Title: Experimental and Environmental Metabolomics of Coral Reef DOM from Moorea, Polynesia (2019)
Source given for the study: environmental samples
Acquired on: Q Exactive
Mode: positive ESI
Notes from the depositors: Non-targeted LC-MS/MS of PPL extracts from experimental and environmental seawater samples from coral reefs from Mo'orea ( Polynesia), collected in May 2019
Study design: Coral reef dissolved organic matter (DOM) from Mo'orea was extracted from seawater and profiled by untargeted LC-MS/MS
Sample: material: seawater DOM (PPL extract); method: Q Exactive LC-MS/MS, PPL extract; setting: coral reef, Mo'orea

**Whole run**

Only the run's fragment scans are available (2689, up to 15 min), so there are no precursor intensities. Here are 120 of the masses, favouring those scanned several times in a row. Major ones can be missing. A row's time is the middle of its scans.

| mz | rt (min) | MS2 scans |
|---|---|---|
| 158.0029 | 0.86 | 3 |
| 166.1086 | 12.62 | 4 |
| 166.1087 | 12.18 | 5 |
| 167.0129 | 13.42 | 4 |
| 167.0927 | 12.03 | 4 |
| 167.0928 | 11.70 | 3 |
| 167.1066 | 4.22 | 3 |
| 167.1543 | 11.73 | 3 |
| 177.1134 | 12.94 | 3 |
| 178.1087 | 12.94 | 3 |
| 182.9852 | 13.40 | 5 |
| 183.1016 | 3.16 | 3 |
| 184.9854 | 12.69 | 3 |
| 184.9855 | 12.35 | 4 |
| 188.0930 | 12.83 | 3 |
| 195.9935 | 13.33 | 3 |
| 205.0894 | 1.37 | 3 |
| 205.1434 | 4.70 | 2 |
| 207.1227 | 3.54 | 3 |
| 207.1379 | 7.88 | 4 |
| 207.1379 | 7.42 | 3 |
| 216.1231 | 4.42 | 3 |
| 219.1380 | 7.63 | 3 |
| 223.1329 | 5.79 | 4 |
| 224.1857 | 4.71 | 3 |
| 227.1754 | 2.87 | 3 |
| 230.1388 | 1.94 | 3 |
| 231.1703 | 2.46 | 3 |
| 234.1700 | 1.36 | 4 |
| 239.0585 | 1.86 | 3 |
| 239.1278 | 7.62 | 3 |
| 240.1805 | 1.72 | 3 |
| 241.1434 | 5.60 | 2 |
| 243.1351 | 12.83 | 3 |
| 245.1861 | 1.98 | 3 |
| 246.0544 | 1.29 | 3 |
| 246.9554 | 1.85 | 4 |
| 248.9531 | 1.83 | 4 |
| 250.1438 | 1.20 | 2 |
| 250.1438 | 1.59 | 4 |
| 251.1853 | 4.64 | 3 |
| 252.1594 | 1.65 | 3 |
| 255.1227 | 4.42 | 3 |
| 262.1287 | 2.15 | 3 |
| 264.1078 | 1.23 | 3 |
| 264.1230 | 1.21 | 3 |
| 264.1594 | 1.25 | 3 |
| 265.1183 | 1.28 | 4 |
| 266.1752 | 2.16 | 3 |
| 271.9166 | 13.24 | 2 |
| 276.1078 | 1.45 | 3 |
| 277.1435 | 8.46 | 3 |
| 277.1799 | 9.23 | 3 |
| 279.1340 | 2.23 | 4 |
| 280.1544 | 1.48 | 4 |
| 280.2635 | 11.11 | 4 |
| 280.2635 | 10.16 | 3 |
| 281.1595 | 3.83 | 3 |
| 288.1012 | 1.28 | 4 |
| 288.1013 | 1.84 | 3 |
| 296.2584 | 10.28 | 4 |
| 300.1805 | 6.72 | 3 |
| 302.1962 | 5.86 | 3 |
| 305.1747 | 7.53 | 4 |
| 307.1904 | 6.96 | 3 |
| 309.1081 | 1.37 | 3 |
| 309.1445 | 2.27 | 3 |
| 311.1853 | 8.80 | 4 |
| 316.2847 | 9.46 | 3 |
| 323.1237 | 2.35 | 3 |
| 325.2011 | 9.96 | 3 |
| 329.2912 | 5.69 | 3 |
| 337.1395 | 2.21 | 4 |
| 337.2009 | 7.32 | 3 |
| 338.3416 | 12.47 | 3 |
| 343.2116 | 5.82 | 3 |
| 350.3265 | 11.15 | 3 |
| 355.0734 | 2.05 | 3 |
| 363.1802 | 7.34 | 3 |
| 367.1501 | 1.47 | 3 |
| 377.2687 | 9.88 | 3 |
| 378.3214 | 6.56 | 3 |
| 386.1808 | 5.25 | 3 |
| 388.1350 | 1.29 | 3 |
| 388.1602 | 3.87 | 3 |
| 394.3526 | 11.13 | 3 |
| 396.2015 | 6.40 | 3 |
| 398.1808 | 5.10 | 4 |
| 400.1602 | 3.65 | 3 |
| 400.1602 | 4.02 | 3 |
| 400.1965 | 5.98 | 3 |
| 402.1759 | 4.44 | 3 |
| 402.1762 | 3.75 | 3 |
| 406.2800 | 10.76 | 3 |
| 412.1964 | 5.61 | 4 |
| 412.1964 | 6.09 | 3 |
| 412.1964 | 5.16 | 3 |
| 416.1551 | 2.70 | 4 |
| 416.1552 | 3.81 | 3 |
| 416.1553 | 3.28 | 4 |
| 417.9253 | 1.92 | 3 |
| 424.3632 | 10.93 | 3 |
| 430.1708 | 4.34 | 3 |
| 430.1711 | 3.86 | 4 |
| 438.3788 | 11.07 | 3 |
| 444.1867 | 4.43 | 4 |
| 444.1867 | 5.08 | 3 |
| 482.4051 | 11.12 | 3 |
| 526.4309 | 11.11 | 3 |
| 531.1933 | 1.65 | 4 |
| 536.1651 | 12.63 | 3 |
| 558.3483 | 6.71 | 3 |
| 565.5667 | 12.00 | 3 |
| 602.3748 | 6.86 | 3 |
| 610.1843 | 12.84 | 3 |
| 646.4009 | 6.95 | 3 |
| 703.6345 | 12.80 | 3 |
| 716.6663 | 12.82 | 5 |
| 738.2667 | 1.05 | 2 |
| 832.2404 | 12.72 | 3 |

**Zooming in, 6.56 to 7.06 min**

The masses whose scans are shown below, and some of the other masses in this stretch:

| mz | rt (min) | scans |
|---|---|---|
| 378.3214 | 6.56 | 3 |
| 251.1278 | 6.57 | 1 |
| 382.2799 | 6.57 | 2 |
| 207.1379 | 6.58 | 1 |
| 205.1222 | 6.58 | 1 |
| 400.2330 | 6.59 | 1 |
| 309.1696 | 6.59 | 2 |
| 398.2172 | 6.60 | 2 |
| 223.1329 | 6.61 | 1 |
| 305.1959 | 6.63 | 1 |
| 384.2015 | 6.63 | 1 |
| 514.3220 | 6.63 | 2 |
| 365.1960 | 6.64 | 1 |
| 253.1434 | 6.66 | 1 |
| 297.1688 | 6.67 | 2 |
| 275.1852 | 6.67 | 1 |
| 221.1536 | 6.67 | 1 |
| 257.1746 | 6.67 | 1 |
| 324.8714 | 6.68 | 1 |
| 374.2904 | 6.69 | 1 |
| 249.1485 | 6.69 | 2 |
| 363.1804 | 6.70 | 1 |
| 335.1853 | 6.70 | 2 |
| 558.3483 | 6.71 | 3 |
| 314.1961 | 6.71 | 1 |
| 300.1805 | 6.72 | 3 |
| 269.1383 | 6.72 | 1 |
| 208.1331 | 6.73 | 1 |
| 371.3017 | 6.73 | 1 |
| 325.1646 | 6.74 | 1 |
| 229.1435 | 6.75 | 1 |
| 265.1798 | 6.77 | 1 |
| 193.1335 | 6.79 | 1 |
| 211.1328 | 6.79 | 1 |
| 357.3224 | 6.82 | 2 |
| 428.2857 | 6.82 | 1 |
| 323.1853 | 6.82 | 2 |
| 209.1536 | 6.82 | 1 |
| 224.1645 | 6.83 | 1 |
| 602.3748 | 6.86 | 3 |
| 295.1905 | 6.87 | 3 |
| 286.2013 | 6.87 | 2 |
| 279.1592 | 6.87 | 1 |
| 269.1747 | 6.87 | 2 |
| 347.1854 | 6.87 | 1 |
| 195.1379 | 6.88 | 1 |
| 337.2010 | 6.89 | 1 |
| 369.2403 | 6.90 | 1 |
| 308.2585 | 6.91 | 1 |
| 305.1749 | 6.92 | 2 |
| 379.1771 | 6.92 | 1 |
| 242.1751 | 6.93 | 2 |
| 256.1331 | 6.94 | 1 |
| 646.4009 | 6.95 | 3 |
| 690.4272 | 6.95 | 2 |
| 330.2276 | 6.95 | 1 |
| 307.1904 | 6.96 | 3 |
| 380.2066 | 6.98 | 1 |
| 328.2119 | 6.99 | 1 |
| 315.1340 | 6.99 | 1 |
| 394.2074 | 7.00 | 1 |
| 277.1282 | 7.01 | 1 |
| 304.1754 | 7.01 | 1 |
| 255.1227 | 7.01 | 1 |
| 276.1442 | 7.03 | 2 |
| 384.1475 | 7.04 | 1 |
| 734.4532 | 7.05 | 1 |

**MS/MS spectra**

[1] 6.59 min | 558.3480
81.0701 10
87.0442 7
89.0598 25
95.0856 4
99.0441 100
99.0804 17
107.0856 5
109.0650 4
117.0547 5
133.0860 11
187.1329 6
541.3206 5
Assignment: C25H52NO12+; most likely C25H48O12 as [M+NH4]+. No structure assigned.
Peaks: m/z 81.0701 C6H9+; m/z 87.0442 C4H7O2+; m/z 89.0598 C4H9O2+; m/z 95.0856 C7H11+; m/z 99.0441 C5H7O2+; m/z 99.0804 C6H11O+; m/z 107.0856 C8H11+; m/z 109.0650 C7H9O+; m/z 117.0547 C5H9O3+; m/z 133.0860 C6H13O3+; m/z 187.1329 C10H19O3+; m/z 541.3206 C25H49O12+ (loss of NH3)

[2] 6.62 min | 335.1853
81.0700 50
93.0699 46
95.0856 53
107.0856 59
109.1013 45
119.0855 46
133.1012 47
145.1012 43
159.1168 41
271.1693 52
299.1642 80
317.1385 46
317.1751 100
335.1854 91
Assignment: The ion is C19H27O5+.
Peaks: m/z 81.0700 C6H9+; m/z 93.0699 C7H9+; m/z 95.0856 C7H11+; m/z 107.0856 C8H11+; m/z 109.1013 C8H13+; m/z 119.0855 C9H11+; m/z 133.1012 C10H13+; m/z 145.1012 C11H13+; m/z 159.1168 C12H15+; m/z 271.1693 C18H23O2+ (loss of CH2O2 + H2O); m/z 299.1642 C19H23O3+ (loss of 2 H2O); m/z 317.1751 C19H25O4+ (loss of H2O); m/z 335.1854 C19H27O5+ (precursor)

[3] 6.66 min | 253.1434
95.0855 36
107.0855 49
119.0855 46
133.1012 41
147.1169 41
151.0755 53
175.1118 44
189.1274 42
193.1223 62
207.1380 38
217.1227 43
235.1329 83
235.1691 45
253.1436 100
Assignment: The ion is C14H21O4+.
Peaks: m/z 95.0855 C7H11+; m/z 107.0855 C8H11+; m/z 119.0855 C9H11+; m/z 133.1012 C10H13+; m/z 147.1169 C11H15+; m/z 151.0755 C9H11O2+; m/z 175.1118 C12H15O+ (loss of C2H6O3); m/z 189.1274 C13H17O+ (loss of CH2O2 + H2O); m/z 193.1223 C12H17O2+ (loss of C2H4O2); m/z 207.1380 C13H19O2+ (loss of CH2O2); m/z 217.1227 C14H17O2+ (loss of 2 H2O); m/z 235.1329 C14H19O3+ (loss of H2O); m/z 253.1436 C14H21O4+ (precursor)

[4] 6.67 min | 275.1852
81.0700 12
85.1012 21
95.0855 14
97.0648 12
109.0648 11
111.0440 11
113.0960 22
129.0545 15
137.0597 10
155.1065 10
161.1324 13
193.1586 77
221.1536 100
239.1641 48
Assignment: C14H27O5+; most likely C14H26O5 as [M+H]+. No structure assigned.
Peaks: m/z 81.0700 C6H9+; m/z 85.1012 C6H13+; m/z 95.0855 C7H11+; m/z 97.0648 C6H9O+; m/z 109.0648 C7H9O+; m/z 111.0440 C6H7O2+; m/z 113.0960 C7H13O+; m/z 129.0545 C6H9O3+; m/z 137.0597 C8H9O2+; m/z 155.1065 C9H15O2+; m/z 161.1324 C12H17+; m/z 193.1586 C13H21O+; m/z 221.1536 C14H21O2+ (loss of 3 H2O); m/z 239.1641 C14H23O3+ (loss of 2 H2O)

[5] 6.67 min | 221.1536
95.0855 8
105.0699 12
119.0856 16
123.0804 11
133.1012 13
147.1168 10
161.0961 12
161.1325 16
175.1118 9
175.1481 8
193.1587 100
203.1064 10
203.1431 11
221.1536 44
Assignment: The ion is C14H21O2+.
Peaks: m/z 95.0855 C7H11+; m/z 105.0699 C8H9+; m/z 119.0856 C9H11+; m/z 123.0804 C8H11O+ (loss of C6H10O); m/z 133.1012 C10H13+ (loss of C4H8O2); m/z 147.1168 C11H15+ (loss of C3H6O2); m/z 161.0961 C11H13O+ (loss of C3H8O); m/z 161.1325 C12H17+ (loss of C2H4O2); m/z 175.1118 C12H15O+ (loss of C2H6O); m/z 175.1481 C13H19+ (loss of CH2O2); m/z 193.1587 C13H21O+ (loss of CO); m/z 203.1431 C14H19O+ (loss of H2O); m/z 221.1536 C14H21O2+ (precursor)

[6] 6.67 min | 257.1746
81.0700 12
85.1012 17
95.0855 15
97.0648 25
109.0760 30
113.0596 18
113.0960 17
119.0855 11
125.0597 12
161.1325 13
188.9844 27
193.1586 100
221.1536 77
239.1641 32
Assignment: Elutes with scan 4, and the two masses fit one molecule, C14H26O5, as [M+H]+ there and [M+H-H2O]+ here. So this ion is probably C14H25O4+.
Peaks: m/z 81.0700 C6H9+; m/z 85.1012 C6H13+; m/z 95.0855 C7H11+; m/z 97.0648 C6H9O+; m/z 113.0596 C6H9O2+; m/z 113.0960 C7H13O+; m/z 119.0855 C9H11+; m/z 125.0597 C7H9O2+; m/z 161.1325 C12H17+; m/z 193.1586 C13H21O+ (loss of CH2O2 + H2O); m/z 221.1536 C14H21O2+ (loss of 2 H2O); m/z 239.1641 C14H23O3+ (loss of H2O)

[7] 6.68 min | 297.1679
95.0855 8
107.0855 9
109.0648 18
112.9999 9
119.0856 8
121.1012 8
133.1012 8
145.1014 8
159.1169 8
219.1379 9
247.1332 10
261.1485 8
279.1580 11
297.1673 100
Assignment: Ion formula probably C14H26NaO5+. This ion alone may not settle the call.
Peaks: m/z 95.0855 C7H11+; m/z 107.0855 C8H11+; m/z 109.0648 C7H9O+; m/z 119.0856 C9H11+; m/z 133.1012 C10H13+; m/z 145.1014 C11H13+; m/z 159.1169 C12H15+; m/z 219.1379 C14H19O2+; m/z 297.1673 C14H26NaO5+ (precursor)

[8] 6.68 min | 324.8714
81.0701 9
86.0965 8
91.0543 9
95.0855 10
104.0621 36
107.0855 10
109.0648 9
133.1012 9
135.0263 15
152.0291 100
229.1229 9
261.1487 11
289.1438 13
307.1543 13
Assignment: By mass alone: 109.0648 C7H9O+, 107.0855 C8H11+, 95.0855 C7H11+, 91.0543 C7H7+, 86.0965 C5H12N+, 81.0701 C6H9+. No confident formula. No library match.

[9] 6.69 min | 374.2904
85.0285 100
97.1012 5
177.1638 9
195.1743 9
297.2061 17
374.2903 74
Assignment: Lipid: CAR 13:0;O (C20H39NO5, [M+H]+).
Peaks: m/z 85.0285 C4H5O2+; m/z 97.1012 C7H13+; m/z 177.1638 C13H21+; m/z 195.1743 C13H23O+; m/z 297.2061 C17H29O4+; m/z 374.2903 C20H40NO5+ (precursor)

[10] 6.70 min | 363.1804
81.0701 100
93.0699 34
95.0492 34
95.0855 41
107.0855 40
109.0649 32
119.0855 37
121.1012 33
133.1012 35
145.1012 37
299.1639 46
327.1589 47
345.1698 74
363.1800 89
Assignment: The ion is C20H27O6+. May be an in-source fragment.
Peaks: m/z 81.0701 C6H9+; m/z 93.0699 C7H9+; m/z 95.0492 C6H7O+; m/z 95.0855 C7H11+; m/z 107.0855 C8H11+; m/z 109.0649 C7H9O+; m/z 119.0855 C9H11+; m/z 133.1012 C10H13+; m/z 145.1012 C11H13+; m/z 299.1639 C19H23O3+ (loss of CH2O2 + H2O); m/z 327.1589 C20H23O4+ (loss of 2 H2O); m/z 345.1698 C20H25O5+ (loss of H2O); m/z 363.1800 C20H27O6+ (precursor)

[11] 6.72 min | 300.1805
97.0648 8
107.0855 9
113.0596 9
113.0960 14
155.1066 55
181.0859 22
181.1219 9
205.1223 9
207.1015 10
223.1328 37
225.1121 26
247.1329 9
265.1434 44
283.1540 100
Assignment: C15H26NO5+; most likely C15H22O5 as [M+NH4]+. No structure assigned.
Peaks: m/z 97.0648 C6H9O+; m/z 107.0855 C8H11+; m/z 113.0596 C6H9O2+; m/z 113.0960 C7H13O+; m/z 155.1066 C9H15O2+; m/z 181.0859 C10H13O3+; m/z 181.1219 C11H17O2+; m/z 205.1223 C13H17O2+; m/z 207.1015 C12H15O3+; m/z 223.1328 C13H19O3+ (loss of C2H7NO2); m/z 225.1121 C12H17O4+ (loss of C3H9NO); m/z 247.1329 C15H19O3+ (loss of 2 H2O + NH3); m/z 265.1434 C15H21O4+ (loss of H2O + NH3); m/z 283.1540 C15H23O5+ (loss of NH3)

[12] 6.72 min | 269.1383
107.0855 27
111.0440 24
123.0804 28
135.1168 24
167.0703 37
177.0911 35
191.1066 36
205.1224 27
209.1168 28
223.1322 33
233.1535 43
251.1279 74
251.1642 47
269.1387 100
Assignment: The ion is C14H21O5+.
Peaks: m/z 107.0855 C8H11+; m/z 111.0440 C6H7O2+; m/z 123.0804 C8H11O+; m/z 135.1168 C10H15+; m/z 167.0703 C9H11O3+; m/z 177.0911 C11H13O2+ (loss of C3H8O3); m/z 191.1066 C12H15O2+ (loss of C2H6O3); m/z 205.1224 C13H17O2+ (loss of CH2O2 + H2O); m/z 209.1168 C12H17O3+ (loss of C2H4O2); m/z 223.1322 C13H19O3+ (loss of CH2O2); m/z 251.1279 C14H19O4+ (loss of H2O); m/z 269.1387 C14H21O5+ (precursor)

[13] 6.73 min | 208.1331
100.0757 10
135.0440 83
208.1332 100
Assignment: The ion is C12H18NO2+.
Peaks: m/z 100.0757 C5H10NO+; m/z 135.0440 C8H7O2+ (loss of C4H11N); m/z 208.1332 C12H18NO2+ (precursor)

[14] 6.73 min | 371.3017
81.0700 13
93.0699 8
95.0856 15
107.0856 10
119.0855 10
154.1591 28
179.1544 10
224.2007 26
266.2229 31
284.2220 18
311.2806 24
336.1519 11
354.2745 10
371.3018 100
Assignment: The ion is C19H39N4O3+.
Peaks: m/z 81.0700 C6H9+; m/z 93.0699 C7H9+; m/z 95.0856 C7H11+; m/z 107.0856 C8H11+; m/z 119.0855 C9H11+; m/z 154.1591 C10H20N+; m/z 179.1544 C11H19N2+; m/z 224.2007 C14H26NO+; m/z 266.2229 C15H28N3O+; m/z 284.2220 C16H30NO3+ (loss of C3H9N3); m/z 311.2806 C17H35N4O+ (loss of C2H4O2); m/z 354.2745 C19H36N3O3+ (loss of NH3); m/z 371.3018 C19H39N4O3+ (precursor)

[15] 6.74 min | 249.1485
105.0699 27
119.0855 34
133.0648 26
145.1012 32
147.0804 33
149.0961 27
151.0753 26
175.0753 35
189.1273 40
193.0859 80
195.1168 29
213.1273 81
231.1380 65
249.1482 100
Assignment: C15H21O3+; most likely C15H20O3 as [M+H]+. No structure assigned.
Peaks: m/z 105.0699 C8H9+; m/z 119.0855 C9H11+; m/z 133.0648 C9H9O+; m/z 145.1012 C11H13+; m/z 147.0804 C10H11O+; m/z 149.0961 C10H13O+; m/z 151.0753 C9H11O2+ (loss of C6H10O); m/z 175.0753 C11H11O2+ (loss of C4H10O); m/z 189.1273 C13H17O+ (loss of C2H4O2); m/z 193.0859 C11H13O3+ (loss of C4H8); m/z 195.1168 C15H15+ (loss of 3 H2O); m/z 213.1273 C15H17O+ (loss of 2 H2O); m/z 231.1380 C15H19O2+ (loss of H2O); m/z 249.1482 C15H21O3+ (precursor)

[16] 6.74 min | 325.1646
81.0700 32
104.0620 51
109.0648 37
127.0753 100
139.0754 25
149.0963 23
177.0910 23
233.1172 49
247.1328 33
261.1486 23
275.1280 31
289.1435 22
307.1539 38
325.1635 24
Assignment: C17H25O6+; most likely C17H24O6 as [M+H]+. No structure assigned.
Peaks: m/z 81.0700 C6H9+; m/z 104.0620 C8H8+•; m/z 109.0648 C7H9O+; m/z 127.0753 C7H11O2+; m/z 139.0754 C8H11O2+; m/z 149.0963 C10H13O+; m/z 177.0910 C11H13O2+; m/z 233.1172 C14H17O3+ (loss of C3H8O3); m/z 247.1328 C15H19O3+ (loss of C2H6O3); m/z 261.1486 C16H21O3+ (loss of CH2O2 + H2O); m/z 275.1280 C16H19O4+; m/z 289.1435 C17H21O4+ (loss of 2 H2O); m/z 307.1539 C17H23O5+ (loss of H2O); m/z 325.1635 C17H25O6+ (precursor)

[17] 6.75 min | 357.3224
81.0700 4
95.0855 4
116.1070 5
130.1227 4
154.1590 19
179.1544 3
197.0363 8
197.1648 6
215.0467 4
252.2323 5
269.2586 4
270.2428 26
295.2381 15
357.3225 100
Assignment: By mass alone: 154.1590 C10H20N+, 130.1227 C7H16NO+, 116.1070 C6H14NO+, 95.0855 C7H11+, 81.0700 C6H9+. Ranked ion formulas (unconfirmed): C19H41N4O2+, score 0.18. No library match.

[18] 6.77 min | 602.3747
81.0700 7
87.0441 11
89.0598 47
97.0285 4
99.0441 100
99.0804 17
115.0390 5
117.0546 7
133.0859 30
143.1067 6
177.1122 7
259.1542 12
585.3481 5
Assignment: C27H56NO13+; most likely C27H52O13 as [M+NH4]+. No structure assigned.
Peaks: m/z 81.0700 C6H9+; m/z 87.0441 C4H7O2+; m/z 89.0598 C4H9O2+; m/z 97.0285 C5H5O2+; m/z 99.0441 C5H7O2+; m/z 99.0804 C6H11O+; m/z 115.0390 C5H7O3+; m/z 117.0546 C5H9O3+; m/z 133.0859 C6H13O3+; m/z 143.1067 C8H15O2+; m/z 177.1122 C8H17O4+; m/z 259.1542 C13H23O5+; m/z 585.3481 C27H53O13+ (loss of NH3)

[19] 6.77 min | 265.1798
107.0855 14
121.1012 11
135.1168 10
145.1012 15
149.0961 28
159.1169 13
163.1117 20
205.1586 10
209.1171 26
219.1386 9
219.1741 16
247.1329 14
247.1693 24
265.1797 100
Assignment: The ion is C16H25O3+.
Peaks: m/z 107.0855 C8H11+; m/z 135.1168 C10H15+; m/z 145.1012 C11H13+; m/z 149.0961 C10H13O+; m/z 159.1169 C12H15+; m/z 163.1117 C11H15O+; m/z 205.1586 C14H21O+ (loss of C2H4O2); m/z 209.1171 C12H17O3+ (loss of C4H8); m/z 219.1386 C14H19O2+ (loss of C2H6O); m/z 219.1741 C15H23O+ (loss of CH2O2); m/z 247.1693 C16H23O2+ (loss of H2O); m/z 265.1797 C16H25O3+ (precursor)

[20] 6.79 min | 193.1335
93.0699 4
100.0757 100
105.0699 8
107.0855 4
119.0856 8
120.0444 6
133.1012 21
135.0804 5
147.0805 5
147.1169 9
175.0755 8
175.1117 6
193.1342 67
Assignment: C11H17N2O+; most likely C11H16N2O as [M+H]+. No structure assigned.
Peaks: m/z 93.0699 C7H9+; m/z 100.0757 C5H10NO+ (loss of C6H7N); m/z 105.0699 C8H9+ (loss of C3H8N2O); m/z 107.0855 C8H11+ (loss of C3H6N2O); m/z 119.0856 C9H11+ (loss of C2H6N2O); m/z 120.0444 C7H6NO+ (loss of C4H11N); m/z 133.1012 C10H13+ (loss of CH4N2O); m/z 135.0804 C9H11O+ (loss of C2H6N2); m/z 147.0805 C10H11O+ (loss of CH6N2); m/z 193.1342 C11H17N2O+ (precursor)

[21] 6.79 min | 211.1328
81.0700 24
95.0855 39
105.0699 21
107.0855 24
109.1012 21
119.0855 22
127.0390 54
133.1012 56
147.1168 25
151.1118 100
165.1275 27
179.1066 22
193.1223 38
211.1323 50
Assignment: [M+H]+ of C12H18O3; a weak lead is Jasmonic acid, CCC=CCC1C(=O)CCC1CC(=O)O or something close to it.
Ranked candidates for C12H18O3 [M+H]+: 0.44 Jasmonic acid, CCC=CCC1C(=O)CCC1CC(=O)O; 0.56 other
Peaks: m/z 81.0700 C6H9+; m/z 95.0855 C7H11+; m/z 105.0699 C8H9+; m/z 107.0855 C8H11+; m/z 109.1012 C8H13+; m/z 119.0855 C9H11+ (loss of C3H8O3); m/z 127.0390 C6H7O3+ (loss of C6H12); m/z 133.1012 C10H13+ (loss of C2H6O3); m/z 147.1168 C11H15+ (loss of CH2O2 + H2O); m/z 151.1118 C10H15O+ (loss of C2H4O2); m/z 165.1275 C11H17O+ (loss of CH2O2); m/z 179.1066 C11H15O2+ (loss of CH4O); m/z 193.1223 C12H17O2+ (loss of H2O); m/z 211.1323 C12H19O3+ (precursor)

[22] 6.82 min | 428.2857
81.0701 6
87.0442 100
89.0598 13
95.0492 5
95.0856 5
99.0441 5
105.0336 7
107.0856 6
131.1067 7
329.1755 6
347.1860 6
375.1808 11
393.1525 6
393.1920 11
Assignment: By mass alone: 131.1067 C7H15O2+, 107.0856 C8H11+, 99.0441 C5H7O2+, 95.0856 C7H11+, 95.0492 C6H7O+, 89.0598 C4H9O2+, 87.0442 C4H7O2+, 81.0701 C6H9+. Ranked ion formulas (unconfirmed): C19H42NO9+, score 0.12. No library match.

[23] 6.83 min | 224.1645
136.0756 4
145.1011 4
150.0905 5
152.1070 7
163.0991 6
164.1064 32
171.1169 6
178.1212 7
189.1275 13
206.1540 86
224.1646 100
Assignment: The ion is C13H22NO2+.
Peaks: m/z 136.0756 C8H10NO+ (loss of C5H12O); m/z 145.1011 C11H13+; m/z 150.0905 C9H12NO+ (loss of C4H10O); m/z 152.1070 C9H14NO+ (loss of C4H8O); m/z 164.1064 C10H14NO+ (loss of C3H8O); m/z 171.1169 C13H15+ (loss of 2 H2O + NH3); m/z 189.1275 C13H17O+ (loss of H2O + NH3); m/z 206.1540 C13H20NO+ (loss of H2O); m/z 224.1646 C13H22NO2+ (precursor)

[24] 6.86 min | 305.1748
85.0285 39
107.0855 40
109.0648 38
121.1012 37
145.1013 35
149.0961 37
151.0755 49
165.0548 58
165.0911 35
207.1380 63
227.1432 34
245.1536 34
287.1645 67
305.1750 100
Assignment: The ion is C18H25O4+.
Peaks: m/z 85.0285 C4H5O2+; m/z 107.0855 C8H11+; m/z 109.0648 C7H9O+; m/z 145.1013 C11H13+; m/z 149.0961 C10H13O+; m/z 151.0755 C9H11O2+; m/z 165.0548 C9H9O3+; m/z 165.0911 C10H13O2+; m/z 207.1380 C13H19O2+ (loss of C5H6O2); m/z 227.1432 C16H19O+ (loss of C2H6O3); m/z 245.1536 C16H21O2+ (loss of C2H4O2); m/z 287.1645 C18H23O3+ (loss of H2O); m/z 305.1750 C18H25O4+ (precursor)

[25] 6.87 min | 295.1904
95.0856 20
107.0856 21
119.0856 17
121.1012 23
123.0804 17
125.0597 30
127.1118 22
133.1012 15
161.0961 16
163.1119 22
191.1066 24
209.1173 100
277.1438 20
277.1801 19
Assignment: C17H27O4+; most likely C17H26O4 as [M+H]+. No structure assigned.
Peaks: m/z 95.0856 C7H11+; m/z 107.0856 C8H11+; m/z 119.0856 C9H11+; m/z 123.0804 C8H11O+; m/z 125.0597 C7H9O2+; m/z 127.1118 C8H15O+; m/z 133.1012 C10H13+; m/z 161.0961 C11H13O+; m/z 163.1119 C11H15O+; m/z 191.1066 C12H15O2+; m/z 209.1173 C12H17O3+ (loss of C5H10O); m/z 277.1801 C17H25O3+ (loss of H2O)

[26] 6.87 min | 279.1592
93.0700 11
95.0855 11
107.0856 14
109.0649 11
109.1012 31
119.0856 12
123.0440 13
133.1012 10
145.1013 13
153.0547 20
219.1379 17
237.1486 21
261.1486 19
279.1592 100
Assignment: The ion is C16H23O4+.
Peaks: m/z 93.0700 C7H9+; m/z 95.0855 C7H11+; m/z 107.0856 C8H11+; m/z 109.0649 C7H9O+; m/z 109.1012 C8H13+; m/z 119.0856 C9H11+; m/z 123.0440 C7H7O2+; m/z 133.1012 C10H13+; m/z 145.1013 C11H13+; m/z 153.0547 C8H9O3+; m/z 219.1379 C14H19O2+ (loss of C2H4O2); m/z 237.1486 C14H21O3+ (loss of C2H2O); m/z 261.1486 C16H21O3+ (loss of H2O); m/z 279.1592 C16H23O4+ (precursor)

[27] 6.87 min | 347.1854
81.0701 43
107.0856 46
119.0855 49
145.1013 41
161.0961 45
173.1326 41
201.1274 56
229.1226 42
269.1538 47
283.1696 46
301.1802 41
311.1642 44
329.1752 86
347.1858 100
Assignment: The ion is C20H27O5+.
Peaks: m/z 81.0701 C6H9+; m/z 107.0856 C8H11+; m/z 119.0855 C9H11+; m/z 145.1013 C11H13+; m/z 161.0961 C11H13O+; m/z 173.1326 C13H17+; m/z 201.1274 C14H17O+; m/z 229.1226 C15H17O2+; m/z 269.1538 C18H21O2+ (loss of C2H6O3); m/z 283.1696 C19H23O2+ (loss of CH2O2 + H2O); m/z 301.1802 C19H25O3+ (loss of CH2O2); m/z 311.1642 C20H23O3+ (loss of 2 H2O); m/z 329.1752 C20H25O4+ (loss of H2O); m/z 347.1858 C20H27O5+ (precursor)

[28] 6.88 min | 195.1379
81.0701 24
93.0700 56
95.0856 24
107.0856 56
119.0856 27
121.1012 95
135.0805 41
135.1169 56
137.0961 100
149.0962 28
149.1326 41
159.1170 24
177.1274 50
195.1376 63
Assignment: The ion is C12H19O2+.
Peaks: m/z 81.0701 C6H9+; m/z 93.0700 C7H9+; m/z 95.0856 C7H11+; m/z 107.0856 C8H11+ (loss of C4H8O2); m/z 119.0856 C9H11+ (loss of C3H8O2); m/z 135.0805 C9H11O+ (loss of C3H8O); m/z 135.1169 C10H15+ (loss of C2H4O2); m/z 137.0961 C9H13O+ (loss of C3H6O); m/z 149.0962 C10H13O+ (loss of C2H6O); m/z 149.1326 C11H17+ (loss of CH2O2); m/z 159.1170 C12H15+ (loss of 2 H2O); m/z 177.1274 C12H17O+ (loss of H2O); m/z 195.1376 C12H19O2+ (precursor)

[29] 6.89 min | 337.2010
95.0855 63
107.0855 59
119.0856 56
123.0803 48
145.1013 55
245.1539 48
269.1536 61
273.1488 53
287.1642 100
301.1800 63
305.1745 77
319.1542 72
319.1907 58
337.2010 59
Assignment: The ion is C19H29O5+.
Peaks: m/z 95.0855 C7H11+; m/z 107.0855 C8H11+; m/z 119.0856 C9H11+; m/z 123.0803 C8H11O+; m/z 145.1013 C11H13+; m/z 245.1539 C16H21O2+ (loss of C3H8O3); m/z 269.1536 C18H21O2+; m/z 273.1488 C17H21O3+; m/z 287.1642 C18H23O3+; m/z 301.1800 C19H25O3+ (loss of 2 H2O); m/z 305.1745 C18H25O4+ (loss of CH4O); m/z 319.1907 C19H27O4+ (loss of H2O); m/z 337.2010 C19H29O5+ (precursor)

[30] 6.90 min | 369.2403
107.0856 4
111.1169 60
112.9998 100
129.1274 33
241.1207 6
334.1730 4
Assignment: By mass alone: 129.1274 C8H17O+, 111.1169 C8H15+. Ranked ion formulas (unconfirmed): C22H34NaO3+, score 0.35; C17H38O6P+, score 0.23. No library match.

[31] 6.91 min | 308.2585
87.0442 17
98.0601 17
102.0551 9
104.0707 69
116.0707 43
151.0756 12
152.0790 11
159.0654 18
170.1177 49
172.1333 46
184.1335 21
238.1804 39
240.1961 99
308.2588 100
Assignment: Ion formula probably C19H34NO2+.
Peaks: m/z 87.0442 C4H7O2+; m/z 98.0601 C5H8NO+; m/z 102.0551 C4H8NO2+; m/z 104.0707 C4H10NO2+; m/z 116.0707 C5H10NO2+; m/z 151.0756 C9H11O2+; m/z 170.1177 C9H16NO2+; m/z 172.1333 C9H18NO2+; m/z 184.1335 C10H18NO2+; m/z 238.1804 C14H24NO2+ (loss of C5H10); m/z 240.1961 C14H26NO2+ (loss of C5H8); m/z 308.2588 C19H34NO2+ (precursor)

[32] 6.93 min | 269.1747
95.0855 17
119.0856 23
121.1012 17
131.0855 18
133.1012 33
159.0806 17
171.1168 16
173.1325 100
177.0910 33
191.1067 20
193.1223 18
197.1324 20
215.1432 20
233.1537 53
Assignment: C15H25O4+; most likely C15H24O4 as [M+H]+. No structure assigned.
Peaks: m/z 95.0855 C7H11+; m/z 119.0856 C9H11+; m/z 131.0855 C10H11+; m/z 133.1012 C10H13+; m/z 171.1168 C13H15+; m/z 173.1325 C13H17+; m/z 191.1067 C12H15O2+; m/z 193.1223 C12H17O2+ (loss of C3H8O2); m/z 197.1324 C15H17+; m/z 215.1432 C15H19O+ (loss of 3 H2O); m/z 233.1537 C15H21O2+ (loss of 2 H2O)

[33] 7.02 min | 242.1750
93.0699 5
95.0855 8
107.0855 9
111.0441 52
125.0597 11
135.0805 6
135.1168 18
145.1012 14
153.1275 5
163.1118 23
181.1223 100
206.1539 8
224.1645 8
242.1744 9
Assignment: The ion is C13H24NO3+.
Peaks: m/z 93.0699 C7H9+; m/z 95.0855 C7H11+; m/z 107.0855 C8H11+; m/z 111.0441 C6H7O2+; m/z 125.0597 C7H9O2+; m/z 135.1168 C10H15+; m/z 145.1012 C11H13+; m/z 153.1275 C10H17O+ (loss of C3H7NO2); m/z 163.1118 C11H15O+; m/z 181.1223 C11H17O2+ (loss of C2H7NO); m/z 206.1539 C13H20NO+ (loss of 2 H2O); m/z 224.1645 C13H22NO2+ (loss of H2O); m/z 242.1744 C13H24NO3+ (precursor)

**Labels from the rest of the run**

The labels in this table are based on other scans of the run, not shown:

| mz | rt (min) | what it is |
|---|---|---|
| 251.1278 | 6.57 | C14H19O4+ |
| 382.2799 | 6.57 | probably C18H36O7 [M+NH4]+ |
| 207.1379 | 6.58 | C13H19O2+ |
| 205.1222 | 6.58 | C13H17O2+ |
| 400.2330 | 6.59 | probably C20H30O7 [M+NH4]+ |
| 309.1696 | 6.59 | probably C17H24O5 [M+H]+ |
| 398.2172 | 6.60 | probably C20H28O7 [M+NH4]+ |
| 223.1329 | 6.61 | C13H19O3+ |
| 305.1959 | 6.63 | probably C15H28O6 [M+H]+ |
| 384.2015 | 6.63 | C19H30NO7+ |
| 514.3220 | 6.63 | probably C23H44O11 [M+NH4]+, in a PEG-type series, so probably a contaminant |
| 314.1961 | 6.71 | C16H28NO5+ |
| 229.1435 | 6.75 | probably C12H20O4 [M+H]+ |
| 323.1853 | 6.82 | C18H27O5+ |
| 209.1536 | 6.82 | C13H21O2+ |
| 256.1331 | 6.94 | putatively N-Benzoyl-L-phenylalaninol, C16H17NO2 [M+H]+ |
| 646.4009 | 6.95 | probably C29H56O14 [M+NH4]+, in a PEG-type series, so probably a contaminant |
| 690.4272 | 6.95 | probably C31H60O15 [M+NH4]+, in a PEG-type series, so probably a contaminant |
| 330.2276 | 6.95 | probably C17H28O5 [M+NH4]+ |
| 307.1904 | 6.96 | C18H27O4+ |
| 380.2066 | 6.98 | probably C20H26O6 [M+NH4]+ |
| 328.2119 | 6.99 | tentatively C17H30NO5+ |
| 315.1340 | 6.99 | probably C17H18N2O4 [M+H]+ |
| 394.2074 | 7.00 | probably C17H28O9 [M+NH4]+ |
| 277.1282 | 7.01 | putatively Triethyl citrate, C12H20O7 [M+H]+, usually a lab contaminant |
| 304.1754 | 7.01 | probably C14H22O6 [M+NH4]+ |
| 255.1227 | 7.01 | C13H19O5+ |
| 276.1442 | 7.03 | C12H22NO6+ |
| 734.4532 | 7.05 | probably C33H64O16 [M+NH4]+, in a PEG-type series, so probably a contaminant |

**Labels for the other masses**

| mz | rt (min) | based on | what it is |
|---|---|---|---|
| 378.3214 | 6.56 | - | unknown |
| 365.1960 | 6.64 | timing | probably [M+H-H2O]+ of the molecule that gives 400.2330 (C20H30O7) |
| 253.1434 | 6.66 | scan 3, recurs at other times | C14H21O4+ (perhaps background, or a peak's tail) |
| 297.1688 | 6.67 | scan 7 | tentatively C14H26NaO5+ |
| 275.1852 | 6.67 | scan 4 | probably C14H26O5 [M+H]+ |
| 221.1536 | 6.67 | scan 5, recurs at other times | C14H21O2+ (perhaps background, or a peak's tail) |
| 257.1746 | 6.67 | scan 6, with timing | probably [M+H-H2O]+ of the molecule that gives 275.1852 (C14H26O5) |
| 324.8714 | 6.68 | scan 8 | unknown |
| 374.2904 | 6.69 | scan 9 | CAR 13:0;O, C20H39NO5 [M+H]+ |
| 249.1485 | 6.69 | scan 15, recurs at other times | probably C15H20O3 [M+H]+ (perhaps background, or a peak's tail) |
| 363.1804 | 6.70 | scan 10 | C20H27O6+ |
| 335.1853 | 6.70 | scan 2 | C19H27O5+ |
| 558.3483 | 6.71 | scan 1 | probably C25H48O12 [M+NH4]+, in a PEG-type series, so probably a contaminant |
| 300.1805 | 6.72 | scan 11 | probably C15H22O5 [M+NH4]+ |
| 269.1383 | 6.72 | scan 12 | C14H21O5+ |
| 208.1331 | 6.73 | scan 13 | C12H18NO2+ |
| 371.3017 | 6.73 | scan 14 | C19H39N4O3+ |
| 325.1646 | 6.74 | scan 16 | probably C17H24O6 [M+H]+ |
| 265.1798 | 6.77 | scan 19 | C16H25O3+ |
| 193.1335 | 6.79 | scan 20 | probably C11H16N2O [M+H]+ |
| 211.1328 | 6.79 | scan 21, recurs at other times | tentatively Jasmonic acid or an isomer, C12H18O3 [M+H]+ (perhaps background, or a peak's tail) |
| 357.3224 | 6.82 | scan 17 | unknown |
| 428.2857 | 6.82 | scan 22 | unknown |
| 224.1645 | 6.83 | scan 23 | C13H22NO2+ |
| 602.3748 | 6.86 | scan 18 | probably C27H52O13 [M+NH4]+, in a PEG-type series, so probably a contaminant |
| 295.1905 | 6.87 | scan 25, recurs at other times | probably C17H26O4 [M+H]+ (perhaps background, or a peak's tail) |
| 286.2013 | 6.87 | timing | probably [M+NH4]+ of the molecule that gives 269.1747 (C15H24O4) |
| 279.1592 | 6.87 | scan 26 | C16H23O4+ |
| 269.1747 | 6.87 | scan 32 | probably C15H24O4 [M+H]+ |
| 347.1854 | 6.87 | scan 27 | C20H27O5+ |
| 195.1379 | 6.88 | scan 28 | C12H19O2+ |
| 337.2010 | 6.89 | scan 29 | C19H29O5+ |
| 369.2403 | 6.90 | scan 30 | unknown |
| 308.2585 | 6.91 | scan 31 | tentatively C19H34NO2+ |
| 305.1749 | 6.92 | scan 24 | C18H25O4+ |
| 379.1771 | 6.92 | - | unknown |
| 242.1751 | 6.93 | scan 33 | C13H24NO3+ |
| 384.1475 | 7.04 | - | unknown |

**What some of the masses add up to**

- At 6.59 min, 2 masses probably come from one molecule, C20H30O7: 400.2330 [M+NH4]+ and 365.1960 [M+H-H2O]+.
- At 6.67 min, 2 masses probably come from one molecule, C14H26O5: 275.1852 [M+H]+ and 257.1746 [M+H-H2O]+.
- At 6.87 min, 2 masses probably come from one molecule, C15H24O4: 269.1747 [M+H]+ and 286.2013 [M+NH4]+.